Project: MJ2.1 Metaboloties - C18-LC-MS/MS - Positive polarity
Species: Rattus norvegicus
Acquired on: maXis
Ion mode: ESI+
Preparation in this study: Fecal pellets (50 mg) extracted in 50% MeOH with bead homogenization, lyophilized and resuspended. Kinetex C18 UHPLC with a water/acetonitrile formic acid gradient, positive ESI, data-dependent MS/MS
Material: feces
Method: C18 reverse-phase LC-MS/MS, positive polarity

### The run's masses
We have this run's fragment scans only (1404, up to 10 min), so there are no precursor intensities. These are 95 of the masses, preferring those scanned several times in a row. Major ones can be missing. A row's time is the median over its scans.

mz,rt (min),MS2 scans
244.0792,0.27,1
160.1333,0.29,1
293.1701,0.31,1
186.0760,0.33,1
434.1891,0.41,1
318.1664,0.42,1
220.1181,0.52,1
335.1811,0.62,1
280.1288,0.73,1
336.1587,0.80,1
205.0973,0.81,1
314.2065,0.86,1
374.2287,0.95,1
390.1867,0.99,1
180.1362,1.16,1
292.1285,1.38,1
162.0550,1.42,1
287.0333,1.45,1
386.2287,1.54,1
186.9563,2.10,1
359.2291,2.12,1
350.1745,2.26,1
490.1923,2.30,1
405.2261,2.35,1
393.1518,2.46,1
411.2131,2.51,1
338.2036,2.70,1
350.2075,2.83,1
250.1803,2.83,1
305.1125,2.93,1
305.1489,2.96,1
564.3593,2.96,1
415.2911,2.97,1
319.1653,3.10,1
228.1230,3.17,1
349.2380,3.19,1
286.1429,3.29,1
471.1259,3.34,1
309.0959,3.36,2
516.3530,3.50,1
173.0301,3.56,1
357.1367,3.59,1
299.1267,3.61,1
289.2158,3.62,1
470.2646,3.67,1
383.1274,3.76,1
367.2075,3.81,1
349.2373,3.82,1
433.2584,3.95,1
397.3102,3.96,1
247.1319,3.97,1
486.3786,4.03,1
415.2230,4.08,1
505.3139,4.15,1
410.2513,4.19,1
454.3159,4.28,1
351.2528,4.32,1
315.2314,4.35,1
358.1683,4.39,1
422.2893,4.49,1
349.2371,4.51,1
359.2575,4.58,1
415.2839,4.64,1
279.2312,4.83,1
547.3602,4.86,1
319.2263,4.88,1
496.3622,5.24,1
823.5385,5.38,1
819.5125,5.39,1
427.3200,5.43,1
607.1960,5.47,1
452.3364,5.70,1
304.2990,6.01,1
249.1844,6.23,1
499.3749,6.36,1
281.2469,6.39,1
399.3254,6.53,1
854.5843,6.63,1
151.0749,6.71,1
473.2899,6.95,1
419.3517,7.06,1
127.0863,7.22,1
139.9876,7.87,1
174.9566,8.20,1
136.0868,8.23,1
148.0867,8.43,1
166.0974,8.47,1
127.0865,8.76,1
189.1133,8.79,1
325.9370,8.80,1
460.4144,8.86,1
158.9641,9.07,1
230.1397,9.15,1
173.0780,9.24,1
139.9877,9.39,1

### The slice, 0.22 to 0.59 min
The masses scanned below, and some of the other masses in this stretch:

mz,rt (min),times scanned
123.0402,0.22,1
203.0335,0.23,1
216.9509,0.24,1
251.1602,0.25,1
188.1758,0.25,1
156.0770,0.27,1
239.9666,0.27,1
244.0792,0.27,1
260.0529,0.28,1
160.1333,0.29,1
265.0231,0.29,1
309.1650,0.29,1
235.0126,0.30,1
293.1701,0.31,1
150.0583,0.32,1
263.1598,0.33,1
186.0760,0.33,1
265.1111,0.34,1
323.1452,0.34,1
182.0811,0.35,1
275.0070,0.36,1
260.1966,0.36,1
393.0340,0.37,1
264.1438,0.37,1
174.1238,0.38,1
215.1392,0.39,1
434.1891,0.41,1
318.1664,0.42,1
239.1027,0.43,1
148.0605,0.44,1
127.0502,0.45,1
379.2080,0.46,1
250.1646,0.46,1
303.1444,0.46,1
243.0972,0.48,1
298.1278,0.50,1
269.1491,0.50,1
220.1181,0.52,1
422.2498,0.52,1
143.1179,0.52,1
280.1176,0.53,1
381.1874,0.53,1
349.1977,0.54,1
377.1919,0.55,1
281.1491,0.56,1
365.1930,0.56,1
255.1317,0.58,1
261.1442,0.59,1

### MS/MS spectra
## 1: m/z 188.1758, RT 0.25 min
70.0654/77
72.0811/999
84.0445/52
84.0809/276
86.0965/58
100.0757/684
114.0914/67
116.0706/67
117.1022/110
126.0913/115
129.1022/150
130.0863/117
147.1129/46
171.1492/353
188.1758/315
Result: Level 2: N1-Acetylspermidine | C9H21N3O | [M+H]+ | C(CCN)CNCCCNC(C)=O

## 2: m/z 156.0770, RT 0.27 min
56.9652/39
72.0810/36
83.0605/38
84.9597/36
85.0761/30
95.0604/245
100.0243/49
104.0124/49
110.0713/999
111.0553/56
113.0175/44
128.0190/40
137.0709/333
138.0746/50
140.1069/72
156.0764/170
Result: Losses from the precursor: CH2O2 to 110.0713. [M+H]+ of C6H9N3O2, probably histidine, NC(Cc1c[nH]cn1)C(=O)O. Estimated probability 0.80.
Ranked candidates for C6H9N3O2 [M+H]+: histidine, NC(Cc1c[nH]cn1)C(=O)O: 80%; other: 20%

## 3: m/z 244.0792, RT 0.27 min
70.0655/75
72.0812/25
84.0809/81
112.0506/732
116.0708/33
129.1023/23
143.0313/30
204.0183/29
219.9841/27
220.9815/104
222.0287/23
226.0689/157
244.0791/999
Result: Losses from the precursor: H2O to 226.0689. Best ion formula, uncertain: C8H15NNaO6+.

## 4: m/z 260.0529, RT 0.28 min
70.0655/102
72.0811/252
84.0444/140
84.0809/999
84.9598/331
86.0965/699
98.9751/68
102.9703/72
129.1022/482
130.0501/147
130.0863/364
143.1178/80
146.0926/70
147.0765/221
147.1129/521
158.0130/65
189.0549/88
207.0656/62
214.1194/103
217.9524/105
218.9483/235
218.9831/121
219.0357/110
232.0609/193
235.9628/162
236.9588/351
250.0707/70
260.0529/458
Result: Composition C8H15KNO6+; not identified further. Another ion of the same compound would help confirm this.

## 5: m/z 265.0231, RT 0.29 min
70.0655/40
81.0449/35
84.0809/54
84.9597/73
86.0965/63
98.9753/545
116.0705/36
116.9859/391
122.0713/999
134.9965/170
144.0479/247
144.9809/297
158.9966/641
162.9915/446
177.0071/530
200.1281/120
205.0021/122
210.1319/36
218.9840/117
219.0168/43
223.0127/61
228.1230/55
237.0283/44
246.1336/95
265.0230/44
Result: Losses from the precursor: C2H4O2 to 205.0021. Low-mass fragments fit 84.0809 C5H10N+.

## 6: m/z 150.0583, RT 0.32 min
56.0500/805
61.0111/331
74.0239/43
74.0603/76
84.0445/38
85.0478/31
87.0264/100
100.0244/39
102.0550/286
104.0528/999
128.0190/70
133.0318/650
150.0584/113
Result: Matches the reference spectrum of Methionine. Formula C5H11NO2S, ion [M+H]+, structure CSCCC(N)C(=O)O. Class: Carboxylic acids and derivatives.

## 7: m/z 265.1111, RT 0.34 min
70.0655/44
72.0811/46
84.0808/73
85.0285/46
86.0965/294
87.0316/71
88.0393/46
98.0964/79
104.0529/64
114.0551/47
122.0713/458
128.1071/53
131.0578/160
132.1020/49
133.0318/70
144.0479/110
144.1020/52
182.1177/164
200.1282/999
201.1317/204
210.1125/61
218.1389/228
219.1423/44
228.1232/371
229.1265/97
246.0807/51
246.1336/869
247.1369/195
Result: Composition C12H17N4OS+; not identified further. A better scan would help confirm this. Some main peaks are unassigned, so the spectrum may be mixed.

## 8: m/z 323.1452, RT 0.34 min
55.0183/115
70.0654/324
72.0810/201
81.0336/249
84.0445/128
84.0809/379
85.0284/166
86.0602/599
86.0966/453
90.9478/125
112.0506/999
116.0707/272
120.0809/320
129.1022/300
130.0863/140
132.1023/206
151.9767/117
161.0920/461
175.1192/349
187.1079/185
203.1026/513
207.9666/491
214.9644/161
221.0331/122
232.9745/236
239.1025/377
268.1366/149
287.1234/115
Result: Losses from the precursor: 2 H2O to 287.1234, C6H10O5 to 161.0920. Low-mass fragments fit 161.0920 C6H13N2O3+, 112.0506 C4H6N3O+, 86.0966 C5H12N+, 86.0602 C4H8NO+, 84.0809 C5H10N+. Possible markers: 86.0966 (leucine or isoleucine immonium), 84.0809 (lysine or pipecolate immonium).

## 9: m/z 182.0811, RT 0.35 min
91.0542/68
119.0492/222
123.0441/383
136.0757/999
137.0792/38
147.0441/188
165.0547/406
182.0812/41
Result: Neutral formula C9H11NO3 ([M+H]+); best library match Tyrosine, SMILES NC(Cc1ccc(O)cc1)C(=O)O. No standard was run, so an isomer is possible. Compound class: Organic acids and derivatives > Carboxylic acids and derivatives.

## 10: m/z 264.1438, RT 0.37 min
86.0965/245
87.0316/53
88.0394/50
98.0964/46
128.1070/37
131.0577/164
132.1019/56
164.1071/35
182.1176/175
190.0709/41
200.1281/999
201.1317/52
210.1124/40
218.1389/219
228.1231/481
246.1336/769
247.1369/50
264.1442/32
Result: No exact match. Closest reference: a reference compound, CC(C)CC(NC(C=O)C(O)C(O)C(O)CO)C(=O)O ([M+H]+ 294.1547), shifted by -30.0106 (-CH2O). Likely C11H21NO6, observed as [M+H]+. The formula is firmer than the structure.

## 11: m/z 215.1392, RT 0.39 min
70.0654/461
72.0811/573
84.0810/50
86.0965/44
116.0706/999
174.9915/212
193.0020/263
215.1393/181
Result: [M+H]+ of C10H18N2O3. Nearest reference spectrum Valylproline, CC(C)C(N)C(=O)N1CCCC1C(=O)O; the fit is partial, so an isomer is as likely.

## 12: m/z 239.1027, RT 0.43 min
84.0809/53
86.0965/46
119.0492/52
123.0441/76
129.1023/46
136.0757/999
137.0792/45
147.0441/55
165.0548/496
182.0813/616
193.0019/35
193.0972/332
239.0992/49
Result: [M+H]+ of Gly-Tyr (C11H14N2O4); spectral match. NCC(=O)NC(Cc1ccc(O)cc1)C(=O)O

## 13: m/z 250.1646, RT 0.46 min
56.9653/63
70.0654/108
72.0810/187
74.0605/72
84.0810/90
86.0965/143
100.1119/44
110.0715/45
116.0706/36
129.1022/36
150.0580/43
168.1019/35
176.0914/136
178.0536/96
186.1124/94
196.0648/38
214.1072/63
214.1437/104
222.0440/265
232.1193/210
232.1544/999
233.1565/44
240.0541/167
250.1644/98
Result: Losses from the precursor: H2O to 232.1544, 2 H2O to 214.1437. C11H24NO5+; most likely C11H23NO5 as [M+H]+. No structure assigned. Estimated probability 0.90.

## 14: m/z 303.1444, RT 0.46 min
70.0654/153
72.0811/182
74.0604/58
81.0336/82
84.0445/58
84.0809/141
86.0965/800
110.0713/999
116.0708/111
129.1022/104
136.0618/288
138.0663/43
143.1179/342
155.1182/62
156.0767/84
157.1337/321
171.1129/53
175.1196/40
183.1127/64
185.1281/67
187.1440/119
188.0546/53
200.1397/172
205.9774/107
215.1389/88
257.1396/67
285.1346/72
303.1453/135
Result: C15H19N4O3+; most likely C15H18N4O3 as [M+H]+. No structure assigned. A better scan would help confirm this. Estimated probability 0.75.
Ranked candidates for C15H18N4O3 [M+H]+: Histidinyl-Phenylalanine, NC(Cc1cnc[nH]1)C(=O)NC(Cc1ccccc1)C(=O)O: 25%; Phe-his, NC(Cc1ccccc1)C(=O)NC(Cc1cnc[nH]1)C(=O)O: 4%; other: 71%

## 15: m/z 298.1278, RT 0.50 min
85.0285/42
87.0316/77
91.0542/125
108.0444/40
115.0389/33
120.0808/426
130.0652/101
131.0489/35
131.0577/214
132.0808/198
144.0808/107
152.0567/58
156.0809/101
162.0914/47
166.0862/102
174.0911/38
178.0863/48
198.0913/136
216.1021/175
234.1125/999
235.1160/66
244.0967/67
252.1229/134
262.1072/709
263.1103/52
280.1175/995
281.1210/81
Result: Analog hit: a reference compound | O=CC(NC(Cc1ccccc1)C(=O)O)C(O)C(O)C(O)CO | [M+H]+ | delta -30.0106 | -CH2O. That gives C14H19NO6 ([M+H]+). The formula is firmer than the structure.

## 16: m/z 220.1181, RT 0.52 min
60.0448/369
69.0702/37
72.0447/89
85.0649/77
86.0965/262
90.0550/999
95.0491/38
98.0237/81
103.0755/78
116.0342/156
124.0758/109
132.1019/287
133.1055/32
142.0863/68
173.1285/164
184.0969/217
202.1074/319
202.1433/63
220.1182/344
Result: [M+H]+ of C9H17NO5. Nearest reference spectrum pantothenic acid, CC(C)(CO)C(O)C(=O)NCCC(=O)O; the fit is partial, so an isomer is as likely. (Organooxygen compounds)

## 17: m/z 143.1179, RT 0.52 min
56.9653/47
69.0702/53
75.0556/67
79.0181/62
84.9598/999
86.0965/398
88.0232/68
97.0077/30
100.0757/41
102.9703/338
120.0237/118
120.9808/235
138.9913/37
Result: Best ion formula, uncertain: C7H15N2O+. Possibly formed in the source. Some main peaks are unassigned, so the spectrum may be mixed.

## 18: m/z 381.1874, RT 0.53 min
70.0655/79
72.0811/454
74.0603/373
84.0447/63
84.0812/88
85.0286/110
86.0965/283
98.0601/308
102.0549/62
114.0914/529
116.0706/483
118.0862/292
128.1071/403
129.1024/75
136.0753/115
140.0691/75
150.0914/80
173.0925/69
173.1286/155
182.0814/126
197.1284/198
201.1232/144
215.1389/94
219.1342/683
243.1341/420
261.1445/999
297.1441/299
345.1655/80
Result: Losses from the precursor: C6H10O5 to 219.1342, C6H12O6 to 201.1232. C15H29N2O9+; most likely C15H28N2O9 as [M+H]+. No structure assigned. Estimated probability 0.84.

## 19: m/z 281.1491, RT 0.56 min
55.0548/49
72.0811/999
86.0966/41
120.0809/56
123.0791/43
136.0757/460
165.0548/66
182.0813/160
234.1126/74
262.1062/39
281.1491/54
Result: Tentative: Val-Tyr (C14H20N2O4, [M+H]+), CC(C)C(N)C(=O)NC(Cc1ccc(O)cc1)C(=O)O, or a close isomer.

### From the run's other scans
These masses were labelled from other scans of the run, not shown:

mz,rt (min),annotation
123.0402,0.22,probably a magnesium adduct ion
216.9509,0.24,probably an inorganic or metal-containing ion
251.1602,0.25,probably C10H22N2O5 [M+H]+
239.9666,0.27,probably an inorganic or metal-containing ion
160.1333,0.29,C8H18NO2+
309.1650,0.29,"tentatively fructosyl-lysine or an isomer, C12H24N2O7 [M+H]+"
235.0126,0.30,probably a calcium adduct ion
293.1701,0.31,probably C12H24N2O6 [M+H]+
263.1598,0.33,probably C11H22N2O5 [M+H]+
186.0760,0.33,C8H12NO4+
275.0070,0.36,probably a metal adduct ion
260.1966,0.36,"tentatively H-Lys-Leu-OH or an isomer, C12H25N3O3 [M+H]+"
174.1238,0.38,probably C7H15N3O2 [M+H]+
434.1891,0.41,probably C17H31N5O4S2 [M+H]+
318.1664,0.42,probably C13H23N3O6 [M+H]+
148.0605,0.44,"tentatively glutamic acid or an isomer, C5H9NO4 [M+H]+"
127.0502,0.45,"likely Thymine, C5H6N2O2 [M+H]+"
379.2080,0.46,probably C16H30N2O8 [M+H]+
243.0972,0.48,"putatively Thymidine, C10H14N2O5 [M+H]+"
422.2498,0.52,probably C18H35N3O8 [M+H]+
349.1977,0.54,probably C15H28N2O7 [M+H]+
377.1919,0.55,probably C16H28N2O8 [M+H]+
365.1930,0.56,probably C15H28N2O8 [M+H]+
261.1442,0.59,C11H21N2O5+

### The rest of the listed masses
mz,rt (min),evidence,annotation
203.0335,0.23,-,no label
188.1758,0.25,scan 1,"putatively N1-Acetylspermidine, C9H21N3O [M+H]+"
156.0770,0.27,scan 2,"likely histidine, C6H9N3O2 [M+H]+"
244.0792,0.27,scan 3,tentatively C8H15NNaO6+
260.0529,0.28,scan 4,probably C8H15KNO6+
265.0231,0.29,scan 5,no label
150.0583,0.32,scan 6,"putatively Methionine, C5H11NO2S [M+H]+"
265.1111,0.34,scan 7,probably C12H17N4OS+ (the spectrum may be mixed)
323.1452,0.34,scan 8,no label
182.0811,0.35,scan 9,"putatively Tyrosine, C9H11NO3 [M+H]+"
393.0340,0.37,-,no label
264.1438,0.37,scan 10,probably C11H21NO6 [M+H]+
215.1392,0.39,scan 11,"tentatively Valylproline or an isomer, C10H18N2O3 [M+H]+"
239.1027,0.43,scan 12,"putatively Gly-Tyr, C11H14N2O4 [M+H]+"
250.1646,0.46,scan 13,probably C11H23NO5 [M+H]+
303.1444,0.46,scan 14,probably C15H18N4O3 [M+H]+
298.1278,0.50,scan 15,probably C14H19NO6 [M+H]+
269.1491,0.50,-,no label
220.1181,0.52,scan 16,"tentatively pantothenic acid or an isomer, C9H17NO5 [M+H]+"
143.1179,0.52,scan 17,tentatively C7H15N2O+ (the spectrum may be mixed)
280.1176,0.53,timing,probably [M+H-H2O]+ of the molecule that gives 298.1278 (C14H19NO6)
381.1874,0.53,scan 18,probably C15H28N2O9 [M+H]+
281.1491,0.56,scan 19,"tentatively Val-Tyr or an isomer, C14H20N2O4 [M+H]+"
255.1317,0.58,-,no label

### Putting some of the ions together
- At 0.50 min, 2 masses probably come from one molecule, C14H19NO6: 298.1278 [M+H]+ and 280.1176 [M+H-H2O]+.